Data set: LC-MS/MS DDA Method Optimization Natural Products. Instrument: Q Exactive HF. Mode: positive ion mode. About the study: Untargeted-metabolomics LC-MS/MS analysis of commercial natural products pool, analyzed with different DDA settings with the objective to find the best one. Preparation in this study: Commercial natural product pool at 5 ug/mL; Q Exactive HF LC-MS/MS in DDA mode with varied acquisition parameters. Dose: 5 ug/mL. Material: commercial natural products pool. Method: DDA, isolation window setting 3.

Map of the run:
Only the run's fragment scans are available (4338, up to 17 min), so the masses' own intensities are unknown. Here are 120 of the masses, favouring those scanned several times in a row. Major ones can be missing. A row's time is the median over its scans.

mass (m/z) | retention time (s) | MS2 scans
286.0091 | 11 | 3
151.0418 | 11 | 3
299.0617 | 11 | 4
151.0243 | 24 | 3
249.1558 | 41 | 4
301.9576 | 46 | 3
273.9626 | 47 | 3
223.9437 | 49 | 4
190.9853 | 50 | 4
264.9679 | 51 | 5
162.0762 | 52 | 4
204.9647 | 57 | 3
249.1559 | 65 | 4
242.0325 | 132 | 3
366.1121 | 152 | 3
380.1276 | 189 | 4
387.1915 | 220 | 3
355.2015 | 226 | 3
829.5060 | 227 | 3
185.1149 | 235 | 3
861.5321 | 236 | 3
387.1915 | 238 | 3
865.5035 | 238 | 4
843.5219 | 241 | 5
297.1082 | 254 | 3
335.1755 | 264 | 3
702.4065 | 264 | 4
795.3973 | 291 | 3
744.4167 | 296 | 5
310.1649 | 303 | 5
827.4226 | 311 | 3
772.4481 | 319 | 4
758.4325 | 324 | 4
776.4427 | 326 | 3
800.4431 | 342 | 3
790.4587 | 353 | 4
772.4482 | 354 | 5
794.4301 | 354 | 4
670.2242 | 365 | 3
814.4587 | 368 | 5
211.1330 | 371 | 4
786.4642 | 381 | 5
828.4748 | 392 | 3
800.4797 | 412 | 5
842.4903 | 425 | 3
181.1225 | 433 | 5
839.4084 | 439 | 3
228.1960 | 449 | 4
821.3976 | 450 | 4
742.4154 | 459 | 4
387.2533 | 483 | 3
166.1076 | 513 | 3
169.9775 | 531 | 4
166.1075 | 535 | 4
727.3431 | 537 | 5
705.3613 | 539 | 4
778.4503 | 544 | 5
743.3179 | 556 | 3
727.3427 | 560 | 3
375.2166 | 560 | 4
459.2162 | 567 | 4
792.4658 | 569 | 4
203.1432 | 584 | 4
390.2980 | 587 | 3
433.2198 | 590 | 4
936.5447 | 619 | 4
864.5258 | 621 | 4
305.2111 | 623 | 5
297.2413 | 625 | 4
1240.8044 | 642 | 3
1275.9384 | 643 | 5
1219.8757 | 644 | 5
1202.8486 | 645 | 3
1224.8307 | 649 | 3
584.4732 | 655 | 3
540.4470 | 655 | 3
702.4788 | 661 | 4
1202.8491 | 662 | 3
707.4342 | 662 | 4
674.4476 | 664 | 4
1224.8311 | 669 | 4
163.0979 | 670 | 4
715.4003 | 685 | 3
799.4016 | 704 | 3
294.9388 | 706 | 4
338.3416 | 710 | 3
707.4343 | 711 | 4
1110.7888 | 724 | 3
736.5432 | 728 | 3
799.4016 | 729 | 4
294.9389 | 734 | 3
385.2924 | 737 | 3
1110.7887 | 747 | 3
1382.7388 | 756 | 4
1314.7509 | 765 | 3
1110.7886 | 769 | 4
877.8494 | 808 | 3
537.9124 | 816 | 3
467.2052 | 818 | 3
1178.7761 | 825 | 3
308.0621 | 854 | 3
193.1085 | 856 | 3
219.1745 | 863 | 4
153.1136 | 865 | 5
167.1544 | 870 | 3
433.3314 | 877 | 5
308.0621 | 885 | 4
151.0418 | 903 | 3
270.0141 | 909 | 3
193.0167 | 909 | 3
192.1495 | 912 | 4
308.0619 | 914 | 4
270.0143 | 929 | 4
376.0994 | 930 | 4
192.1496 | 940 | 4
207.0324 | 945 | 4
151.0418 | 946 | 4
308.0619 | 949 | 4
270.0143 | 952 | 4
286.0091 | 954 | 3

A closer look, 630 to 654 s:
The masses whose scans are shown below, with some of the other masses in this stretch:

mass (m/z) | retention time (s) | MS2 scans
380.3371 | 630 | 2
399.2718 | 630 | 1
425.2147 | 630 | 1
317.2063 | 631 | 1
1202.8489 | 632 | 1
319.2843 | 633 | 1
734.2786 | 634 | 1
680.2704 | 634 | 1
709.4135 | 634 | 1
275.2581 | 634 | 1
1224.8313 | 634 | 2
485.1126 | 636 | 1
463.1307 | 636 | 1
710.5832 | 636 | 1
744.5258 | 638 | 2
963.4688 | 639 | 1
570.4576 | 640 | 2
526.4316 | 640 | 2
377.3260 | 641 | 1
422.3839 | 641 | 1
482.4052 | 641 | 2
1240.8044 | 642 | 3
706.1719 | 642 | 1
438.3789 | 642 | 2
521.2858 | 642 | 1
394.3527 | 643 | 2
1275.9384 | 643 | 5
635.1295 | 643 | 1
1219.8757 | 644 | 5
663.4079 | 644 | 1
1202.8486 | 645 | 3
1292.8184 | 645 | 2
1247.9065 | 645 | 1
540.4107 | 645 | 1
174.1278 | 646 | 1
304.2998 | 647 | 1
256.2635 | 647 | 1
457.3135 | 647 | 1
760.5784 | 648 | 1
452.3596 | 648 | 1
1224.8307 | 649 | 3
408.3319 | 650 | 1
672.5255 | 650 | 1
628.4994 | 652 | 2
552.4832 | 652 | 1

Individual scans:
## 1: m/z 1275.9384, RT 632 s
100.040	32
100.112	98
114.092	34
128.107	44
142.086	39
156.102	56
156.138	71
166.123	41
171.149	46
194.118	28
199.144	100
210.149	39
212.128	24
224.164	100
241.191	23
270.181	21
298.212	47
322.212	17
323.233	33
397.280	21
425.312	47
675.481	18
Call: The ion is C66H123N12O12+.
Peaks:
397.280 C19H41O8+
323.233 C18H31N2O3+
322.212 C17H28N3O3+
298.212 C15H28N3O3+
270.181 C13H24N3O3+
241.191 C13H25N2O2+
224.164 C13H22NO2+
212.128 C11H18NO3+
210.149 C12H20NO2+
199.144 C10H19N2O2+
194.118 C11H16NO2+
171.149 C9H19N2O+
166.123 C10H16NO+
156.138 C9H18NO+
156.102 C8H14NO2+
142.086 C7H12NO2+
128.107 C7H14NO+
114.092 C6H12NO+
100.112 C6H14N+
100.040 C4H6NO2+

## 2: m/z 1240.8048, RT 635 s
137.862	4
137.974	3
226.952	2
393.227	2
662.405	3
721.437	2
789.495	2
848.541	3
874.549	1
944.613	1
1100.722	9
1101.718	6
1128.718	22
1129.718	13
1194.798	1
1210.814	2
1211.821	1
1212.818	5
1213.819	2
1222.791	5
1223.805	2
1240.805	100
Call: Likely formula C62H111N11O12 ([M+K]+, ion C62H111KN11O12+).
Peaks:
1240.805 precursor
1223.805 C62H110KN11O11+•
1194.798 C61H109KN11O10+ loss of CH2O2
1129.718 C59H98KN10O9+
1128.718 C55H99KN11O11+ loss of C7H12O
1100.722 C54H99KN11O10+ loss of C8H12O2

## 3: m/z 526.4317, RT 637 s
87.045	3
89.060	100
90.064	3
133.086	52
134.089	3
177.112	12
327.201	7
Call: Likely formula C27H56O8 ([M+NH4]+, ion C27H60NO8+).
Ranked candidates for C27H56O8 [M+NH4]+:
CCCCCCCCCCCCCOCCOCCOCCOCCOCCOCCOCCO: 0.19
CCCCCCCCCCCC(C)OCCOCCOCCOCCOCCOCCOCCO (in silico): 0.10
none of these: 0.71
Peaks:
327.201 C14H31O8+ loss of C13H29N

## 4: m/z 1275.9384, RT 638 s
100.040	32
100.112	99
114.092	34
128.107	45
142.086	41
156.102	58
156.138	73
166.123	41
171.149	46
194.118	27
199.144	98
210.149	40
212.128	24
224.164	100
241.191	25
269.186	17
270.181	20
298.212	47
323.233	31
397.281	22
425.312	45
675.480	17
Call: The ion is C66H123N12O12+.
Peaks:
323.233 C18H31N2O3+
298.212 C15H28N3O3+
270.181 C13H24N3O3+
269.186 C14H25N2O3+
241.191 C13H25N2O2+
224.164 C13H22NO2+
212.128 C11H18NO3+
210.149 C12H20NO2+
199.144 C10H19N2O2+
194.118 C11H16NO2+
171.149 C9H19N2O+
166.123 C10H16NO+
156.138 C9H18NO+
156.102 C8H14NO2+
142.086 C7H12NO2+
128.107 C7H14NO+
114.092 C6H12NO+
100.112 C6H14N+
100.040 C4H6NO2+

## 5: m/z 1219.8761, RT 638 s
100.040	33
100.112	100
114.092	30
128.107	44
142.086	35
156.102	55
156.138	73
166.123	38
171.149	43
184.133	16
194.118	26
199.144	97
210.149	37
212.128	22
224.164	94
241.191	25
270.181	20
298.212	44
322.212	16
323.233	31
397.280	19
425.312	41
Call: Elutes with scan 2, and together they fit one molecule, C62H111N11O12, as [M+K]+ there and [M+NH4]+ here. So this ion is probably C62H115N12O12+.
Peaks:
397.280 C19H41O8+
323.233 C18H31N2O3+
322.212 C17H28N3O3+
298.212 C15H28N3O3+
270.181 C13H24N3O3+
241.191 C13H25N2O2+
224.164 C13H22NO2+
212.128 C11H18NO3+
210.149 C12H20NO2+
199.144 C10H19N2O2+
194.118 C11H16NO2+
184.133 C10H18NO2+
171.149 C9H19N2O+
166.123 C10H16NO+
156.138 C9H18NO+
156.102 C8H14NO2+
142.086 C7H12NO2+
128.107 C7H14NO+
114.092 C6H12NO+
100.112 C6H14N+
100.040 C4H6NO2+

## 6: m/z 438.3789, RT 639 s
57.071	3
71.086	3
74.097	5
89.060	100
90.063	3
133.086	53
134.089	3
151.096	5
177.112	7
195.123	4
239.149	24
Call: Likely formula C23H48O6 ([M+NH4]+, ion C23H52NO6+). Class: Organooxygen compounds.
Ranked candidates for C23H48O6 [M+NH4]+:
2-[2-[2-[2-(2-tridecoxyethoxy)ethoxy]ethoxy]ethoxy]ethanol, CCCCCCCCCCCCCOCCOCCOCCOCCOCCO: 0.20
CCCCCCCCCCCC(C)OCCOCCOCCOCCOCCO (in silico): 0.11
none of these: 0.69
Peaks:
239.149 C10H23O6+ loss of C13H29N
151.096 C6H15O4+

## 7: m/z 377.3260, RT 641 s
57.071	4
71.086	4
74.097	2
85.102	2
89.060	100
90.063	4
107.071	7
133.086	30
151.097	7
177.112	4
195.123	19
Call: Tentatively 2-[2-[2-(2-tridecoxyethoxy)ethoxy]ethoxy]ethanol, CCCCCCCCCCCCCOCCOCCOCCOCCO or a related isomer (C21H44O5, [M+H]+). Class: Organooxygen compounds.
Peaks:
195.123 C8H19O5+ loss of C13H26
151.097 C6H15O4+
107.071 C4H11O3+
57.071 C4H9+

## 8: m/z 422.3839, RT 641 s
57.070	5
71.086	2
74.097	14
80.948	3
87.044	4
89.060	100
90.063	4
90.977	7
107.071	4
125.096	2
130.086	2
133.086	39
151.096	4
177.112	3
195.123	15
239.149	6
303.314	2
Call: Likely formula C23H48O5 ([M+NH4]+, ion C23H52NO5+). Class: Organooxygen compounds.
Ranked candidates for C23H48O5 [M+NH4]+:
2-[2-[2-(2-pentadecoxyethoxy)ethoxy]ethoxy]ethanol, CCCCCCCCCCCCCCCOCCOCCOCCOCCO: 0.50
none of these: 0.50
Peaks:
195.123 C8H19O5+
151.096 C6H15O4+
87.044 C4H7O2+
57.070 C4H9+

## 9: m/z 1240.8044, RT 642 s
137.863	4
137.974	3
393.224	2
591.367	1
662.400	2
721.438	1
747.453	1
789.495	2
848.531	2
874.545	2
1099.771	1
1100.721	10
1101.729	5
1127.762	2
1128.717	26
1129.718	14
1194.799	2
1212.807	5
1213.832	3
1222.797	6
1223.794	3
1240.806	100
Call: Likely formula C62H111N11O12 ([M+K]+, ion C62H111KN11O12+).
Peaks:
1240.806 precursor
1222.797 C62H109KN11O11+ loss of H2O
1194.799 C61H109KN11O10+ loss of CH2O2
1129.718 C59H98KN10O9+
1128.717 C55H99KN11O11+ loss of C7H12O
1100.721 C54H99KN11O10+ loss of C8H12O2
789.495 C44H70KN4O6+

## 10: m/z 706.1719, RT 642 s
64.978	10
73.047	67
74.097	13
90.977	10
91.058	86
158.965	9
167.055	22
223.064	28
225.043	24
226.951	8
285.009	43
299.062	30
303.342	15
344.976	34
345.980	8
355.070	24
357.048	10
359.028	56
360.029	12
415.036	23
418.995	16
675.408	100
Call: Likely siloxane background ion.

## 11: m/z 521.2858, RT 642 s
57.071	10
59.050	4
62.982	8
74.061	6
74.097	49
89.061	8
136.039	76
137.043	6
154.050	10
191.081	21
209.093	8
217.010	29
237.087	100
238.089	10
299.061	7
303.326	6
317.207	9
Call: Tentatively CCCCCCC1C(=O)OC(C)C(NC(=O)c2cccc(N)c2O)C(=O)OC(C)C1OC(=O)CC(C)C or a related isomer (C27H40N2O8, [M+H]+). Class: Carboxylic acids and derivatives.
Ranked candidates for C27H40N2O8 [M+H]+:
CCCCCCC1C(=O)OC(C)C(NC(=O)c2cccc(N)c2O)C(=O)OC(C)C1OC(=O)CC(C)C: 0.16
Deformylated antimycin A1a, CCCCCCC1C(=O)OC(C)C(NC(=O)c2cccc(N)c2O)C(=O)OC(C)C1OC(=O)C(C)CC: 0.05
none of these: 0.79
Peaks:
317.207 C15H29N2O5+
237.087 C11H13N2O4+
217.010 C6H5N2O7+
209.093 C10H13N2O3+
191.081 C10H11N2O2+
154.050 C7H8NO3+
136.039 C7H6NO2+
74.097 C4H12N+
74.061 C3H8NO+
57.071 C4H9+

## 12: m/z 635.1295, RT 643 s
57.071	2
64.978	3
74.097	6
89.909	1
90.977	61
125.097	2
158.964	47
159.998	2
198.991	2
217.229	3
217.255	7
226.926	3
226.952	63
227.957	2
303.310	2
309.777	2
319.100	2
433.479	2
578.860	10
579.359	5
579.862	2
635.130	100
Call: Likely inorganic or metal-containing ion.

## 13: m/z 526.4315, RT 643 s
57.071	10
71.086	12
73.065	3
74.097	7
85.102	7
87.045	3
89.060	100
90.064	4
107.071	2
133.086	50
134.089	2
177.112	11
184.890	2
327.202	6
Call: Tentatively CCCCCCCCCCCCCOCCOCCOCCOCCOCCOCCOCCO or a related isomer (C27H56O8, [M+NH4]+). Class: Organooxygen compounds.
Peaks:
327.202 C14H31O8+ loss of C13H29N
85.102 C6H13+
71.086 C5H11+
57.071 C4H9+

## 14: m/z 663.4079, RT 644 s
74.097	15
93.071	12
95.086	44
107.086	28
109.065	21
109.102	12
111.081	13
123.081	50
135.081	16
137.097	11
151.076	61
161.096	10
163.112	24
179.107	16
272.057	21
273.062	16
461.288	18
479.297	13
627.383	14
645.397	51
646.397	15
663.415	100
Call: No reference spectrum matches. No formula scored well. Losses from the precursor: H2O to 645.397. Fragments with one fitting formula: 163.112 C11H15O+, 161.096 C11H13O+, 151.076 C9H11O2+, 137.097 C9H13O+, 135.081 C9H11O+, 123.081 C8H11O+, 111.081 C7H11O+, 109.102 C8H13+, 109.065 C7H9O+, 107.086 C8H11+, 95.086 C7H11+, 93.071 C7H9+, 74.097 C4H12N+.

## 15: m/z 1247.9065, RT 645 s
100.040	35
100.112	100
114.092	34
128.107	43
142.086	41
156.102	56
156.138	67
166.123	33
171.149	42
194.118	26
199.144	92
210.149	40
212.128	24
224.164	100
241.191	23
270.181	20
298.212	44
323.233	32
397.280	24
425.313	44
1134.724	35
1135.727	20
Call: Likely formula C64H115N11O12 ([M+NH4]+, ion C64H119N12O12+). Class: Peptidomimetics.
Ranked candidates for C64H115N11O12 [M+NH4]+:
CC=CCC(C)C(O)C1C(=O)NC(CC)C(=O)N(C)CC(=O)N(C)C(CC(C)C)C(=O)NC(C(C)C)C(=O)N(C)C(CC(C)C)C(=O)NC(C(C)C)C(=O)NC(C)C(=O)N(C)C(CC(C)C)C(=O)N(C)C(CC(C)C)C(=O)N(C)C(C(C)C)C(=O)N1C: 0.19
CC=CCC(C)C(O)C1C(=O)NC(CCC)C(=O)N(C)CC(=O)N(C)C(CC(C)C)C(=O)NC(CC(C)C)C(=O)N(C)C(CC(C)C)C(=O)NC(C)C(=O)NC(C)C(=O)N(C)C(CC(C)C)C(=O)N(C)C(CC(C)C)C(=O)N(C)C(C(C)C)C(=O)N1C: 0.03
none of these: 0.78
Peaks:
397.280 C19H41O8+
323.233 C18H31N2O3+
298.212 C15H28N3O3+
270.181 C13H24N3O3+
241.191 C13H25N2O2+
224.164 C13H22NO2+
212.128 C11H18NO3+
210.149 C12H20NO2+
199.144 C10H19N2O2+
194.118 C11H16NO2+
171.149 C9H19N2O+
166.123 C10H16NO+
156.138 C9H18NO+
156.102 C8H14NO2+
142.086 C7H12NO2+
128.107 C7H14NO+
114.092 C6H12NO+
100.112 C6H14N+
100.040 C4H6NO2+

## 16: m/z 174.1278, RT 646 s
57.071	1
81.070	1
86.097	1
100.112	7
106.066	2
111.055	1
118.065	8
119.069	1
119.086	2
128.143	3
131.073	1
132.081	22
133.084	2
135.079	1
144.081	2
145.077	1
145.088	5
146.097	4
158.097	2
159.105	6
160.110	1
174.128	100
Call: [M+H]+ of C12H15N; probably 2,2,4-Trimethyl-1,2-dihydroquinoline, CC1=CC(C)(C)Nc2ccccc21 or a near isomer.
Ranked candidates for C12H15N [M+H]+:
2,2,4-Trimethyl-1,2-dihydroquinoline, CC1=CC(C)(C)Nc2ccccc21: 0.46
none of these: 0.54
Peaks:
174.128 precursor
159.105 C11H13N+•
158.097 C11H12N+ loss of CH4
146.097 C10H12N+ loss of C2H4
145.088 C10H11N+•
144.081 C10H10N+ loss of C2H6
132.081 C9H10N+ loss of C3H6
119.086 C9H11+ loss of C3H5N
118.065 C8H8N+ loss of C4H8
106.066 C7H8N+ loss of C5H8
86.097 C5H12N+ loss of C7H4
81.070 C6H9+ loss of C6H7N
57.071 C4H9+ loss of C8H7N

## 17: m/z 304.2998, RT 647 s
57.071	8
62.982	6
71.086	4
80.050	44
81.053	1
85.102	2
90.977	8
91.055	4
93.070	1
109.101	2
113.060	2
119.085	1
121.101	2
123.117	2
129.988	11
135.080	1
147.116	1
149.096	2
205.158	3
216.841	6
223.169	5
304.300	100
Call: The ion is C21H38N+.
Peaks:
304.300 precursor
123.117 C9H15+ loss of C12H23N
121.101 C9H13+ loss of C12H25N
109.101 C8H13+ loss of C13H25N
91.055 C7H7+
85.102 C6H13+
80.050 C5H6N+
71.086 C5H11+
57.071 C4H9+

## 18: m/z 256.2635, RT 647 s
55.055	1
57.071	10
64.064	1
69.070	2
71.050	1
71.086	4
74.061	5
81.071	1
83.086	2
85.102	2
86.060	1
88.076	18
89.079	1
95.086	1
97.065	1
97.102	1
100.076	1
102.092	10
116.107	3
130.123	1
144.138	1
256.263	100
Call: [M+H]+ of C16H33NO; probably Palmitamide, CCCCCCCCCCCCCCCC(N)=O or a near isomer. Class: Fatty Acyls.
Peaks:
256.263 precursor
130.123 C7H16NO+ loss of C9H18
116.107 C6H14NO+ loss of C10H20
102.092 C5H12NO+ loss of C11H22
100.076 C5H10NO+ loss of C11H24
97.102 C7H13+ loss of C9H21NO
95.086 C7H11+
88.076 C4H10NO+ loss of C12H24
85.102 C6H13+ loss of C10H21NO
83.086 C6H11+ loss of C10H23NO
81.071 C6H9+
74.061 C3H8NO+ loss of C13H26
71.086 C5H11+ loss of C11H23NO
71.050 C4H7O+ loss of C12H27N
69.070 C5H9+ loss of C11H25NO
57.071 C4H9+ loss of C12H25NO
55.055 C4H7+

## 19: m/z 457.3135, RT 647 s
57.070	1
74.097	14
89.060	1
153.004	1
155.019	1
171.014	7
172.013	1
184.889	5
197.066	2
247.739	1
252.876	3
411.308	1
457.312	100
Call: Tentative composition C23H46NaO7+. This ion alone may not settle the call.

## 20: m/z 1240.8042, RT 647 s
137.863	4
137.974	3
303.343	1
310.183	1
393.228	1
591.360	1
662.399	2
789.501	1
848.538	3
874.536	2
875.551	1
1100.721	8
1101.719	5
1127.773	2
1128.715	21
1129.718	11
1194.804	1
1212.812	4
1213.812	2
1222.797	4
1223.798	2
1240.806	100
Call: Likely formula C62H111N11O12 ([M+K]+, ion C62H111KN11O12+).
Peaks:
1240.806 precursor
1222.797 C62H109KN11O11+ loss of H2O
1212.812 C61H111KN11O11+ loss of CO
1194.804 C61H109KN11O10+ loss of CH2O2
1129.718 C59H98KN10O9+
1128.715 C55H99KN11O11+ loss of C7H12O
1101.719 C57H102KN6O12+ loss of C5H9N5
1100.721 C54H99KN11O10+ loss of C8H12O2

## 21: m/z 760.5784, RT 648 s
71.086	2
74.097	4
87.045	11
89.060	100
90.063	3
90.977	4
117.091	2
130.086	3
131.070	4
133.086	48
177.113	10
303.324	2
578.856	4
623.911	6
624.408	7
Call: Tentatively CCCCCCCCCCCCCCOCCOCCOCCOCCOCCOCCOCCOCCOCCOCCOCCOCCO or a related isomer (C38H78O13, [M+NH4]+). Class: Organooxygen compounds.
Peaks:
177.113 C8H17O4+
133.086 C6H13O3+
89.060 C4H9O2+
87.045 C4H7O2+

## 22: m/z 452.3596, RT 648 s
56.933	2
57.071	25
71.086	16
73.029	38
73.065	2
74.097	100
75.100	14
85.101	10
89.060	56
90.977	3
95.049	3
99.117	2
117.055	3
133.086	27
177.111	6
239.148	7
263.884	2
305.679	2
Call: Tentative composition C23H50NO7+.
Peaks:
133.086 C6H13O3+
89.060 C4H9O2+
85.101 C6H13+
73.029 C3H5O2+
71.086 C5H11+
57.071 C4H9+

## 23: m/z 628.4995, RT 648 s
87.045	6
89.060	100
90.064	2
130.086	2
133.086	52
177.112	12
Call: Tentatively CCCCCCCCCCCCCCOCCOCCOCCOCCOCCOCCOCCOCCOCCO or a related isomer (C32H66O10, [M+NH4]+).
Peaks:
177.112 C8H17O4+
133.086 C6H13O3+
89.060 C4H9O2+
87.045 C4H7O2+

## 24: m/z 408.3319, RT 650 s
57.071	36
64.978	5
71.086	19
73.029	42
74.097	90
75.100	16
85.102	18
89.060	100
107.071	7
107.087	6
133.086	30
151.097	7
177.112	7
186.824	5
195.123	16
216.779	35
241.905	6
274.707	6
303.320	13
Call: The ion is C21H46NO6+.
Peaks:
195.123 C8H19O5+
151.097 C6H15O4+
107.071 C4H11O3+
85.102 C6H13+
73.029 C3H5O2+
71.086 C5H11+
57.071 C4H9+

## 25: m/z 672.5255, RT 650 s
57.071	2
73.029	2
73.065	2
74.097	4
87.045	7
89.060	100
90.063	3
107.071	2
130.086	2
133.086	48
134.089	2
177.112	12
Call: [M+NH4]+ of C34H70O11; probably CCCCCCCCCCCCCCOCCOCCOCCOCCOCCOCCOCCOCCOCCOCCO or a near isomer. Class: Organooxygen compounds.
Peaks:
177.112 C8H17O4+
133.086 C6H13O3+
89.060 C4H9O2+
87.045 C4H7O2+

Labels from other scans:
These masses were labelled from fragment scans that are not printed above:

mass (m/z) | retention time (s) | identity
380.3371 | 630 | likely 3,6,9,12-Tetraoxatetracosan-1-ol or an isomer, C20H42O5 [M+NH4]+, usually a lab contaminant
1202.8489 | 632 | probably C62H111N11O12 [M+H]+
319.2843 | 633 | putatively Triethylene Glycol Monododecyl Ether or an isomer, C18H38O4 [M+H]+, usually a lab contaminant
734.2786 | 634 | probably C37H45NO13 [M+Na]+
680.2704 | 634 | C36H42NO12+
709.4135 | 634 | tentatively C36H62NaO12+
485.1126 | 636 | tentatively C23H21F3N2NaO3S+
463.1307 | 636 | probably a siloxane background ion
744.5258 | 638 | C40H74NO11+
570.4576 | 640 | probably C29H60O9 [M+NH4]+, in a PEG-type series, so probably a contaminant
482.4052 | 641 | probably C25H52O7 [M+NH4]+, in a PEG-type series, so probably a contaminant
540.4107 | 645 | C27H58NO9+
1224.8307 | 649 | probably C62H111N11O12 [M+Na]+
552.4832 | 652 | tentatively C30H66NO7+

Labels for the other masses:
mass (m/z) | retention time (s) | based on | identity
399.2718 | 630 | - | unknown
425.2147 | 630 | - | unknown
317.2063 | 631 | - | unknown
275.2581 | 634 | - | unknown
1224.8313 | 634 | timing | probably [M+Na]+ of the molecule that gives 1202.8489 (C62H111N11O12)
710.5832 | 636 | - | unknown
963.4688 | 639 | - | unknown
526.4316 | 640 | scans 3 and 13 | tentatively CCCCCCCCCCCCCOCCOCCOCCOCCOCCOCCOCCO or an isomer, C27H56O8 [M+NH4]+, usually a lab contaminant
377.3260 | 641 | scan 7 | tentatively 2-[2-[2-(2-tridecoxyethoxy)ethoxy]ethoxy]ethanol or an isomer, C21H44O5 [M+H]+, usually a lab contaminant
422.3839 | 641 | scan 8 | probably C23H48O5 [M+NH4]+
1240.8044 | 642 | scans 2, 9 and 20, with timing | probably [M+K]+ of the molecule that gives 1219.8757 (C62H111N11O12)
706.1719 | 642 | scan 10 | probably a siloxane background ion
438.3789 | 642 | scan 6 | probably C23H48O6 [M+NH4]+, in a PEG-type series, so probably a contaminant
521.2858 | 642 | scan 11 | tentatively CCCCCCC1C(=O)OC(C)C(NC(=O)c2cccc(N)c2O)C(=O)OC(C)C1OC(=O)CC(C)C or an isomer, C27H40N2O8 [M+H]+
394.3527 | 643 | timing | probably [M+NH4]+ of the molecule that gives 377.3260 (C21H44O5), usually a lab contaminant
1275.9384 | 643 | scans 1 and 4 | C66H123N12O12+
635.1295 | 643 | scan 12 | probably an inorganic or metal-containing ion
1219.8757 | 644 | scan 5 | probably C62H111N11O12 [M+NH4]+
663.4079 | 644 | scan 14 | unknown
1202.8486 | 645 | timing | probably [M+H]+ of the molecule that gives 1219.8757 (C62H111N11O12)
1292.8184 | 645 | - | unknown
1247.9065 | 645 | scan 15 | probably C64H115N11O12 [M+NH4]+
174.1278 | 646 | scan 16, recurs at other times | likely 2,2,4-Trimethyl-1,2-dihydroquinoline or an isomer, C12H15N [M+H]+, usually a lab contaminant (perhaps background, or a peak's tail)
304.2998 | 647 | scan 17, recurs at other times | C21H38N+ (perhaps background, or a peak's tail)
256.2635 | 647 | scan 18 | likely Palmitamide or an isomer, C16H33NO [M+H]+, usually a lab contaminant
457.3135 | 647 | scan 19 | tentatively C23H46NaO7+
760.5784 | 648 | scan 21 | tentatively CCCCCCCCCCCCCCOCCOCCOCCOCCOCCOCCOCCOCCOCCOCCOCCOCCO or an isomer, C38H78O13 [M+NH4]+, usually a lab contaminant
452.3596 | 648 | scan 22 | tentatively C23H50NO7+
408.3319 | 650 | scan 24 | C21H46NO6+
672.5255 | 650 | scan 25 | likely CCCCCCCCCCCCCCOCCOCCOCCOCCOCCOCCOCCOCCOCCOCCO or an isomer, C34H70O11 [M+NH4]+, usually a lab contaminant
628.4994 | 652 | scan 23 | tentatively CCCCCCCCCCCCCCOCCOCCOCCOCCOCCOCCOCCOCCOCCO or an isomer, C32H66O10 [M+NH4]+, usually a lab contaminant

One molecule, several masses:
- At 632 s, 2 masses probably come from one molecule, C62H111N11O12: 1202.8489 [M+H]+ and 1224.8313 [M+Na]+.
- At 641 s, 2 masses probably come from one molecule, tentatively 2-[2-[2-(2-tridecoxyethoxy)ethoxy]ethoxy]ethanol or an isomer (C21H44O5), usually a lab contaminant: 377.3260 [M+H]+ and 394.3527 [M+NH4]+.
- At 644 s, 3 masses probably come from one molecule, C62H111N11O12: 1219.8757 [M+NH4]+, 1202.8486 [M+H]+ and 1240.8044 [M+K]+.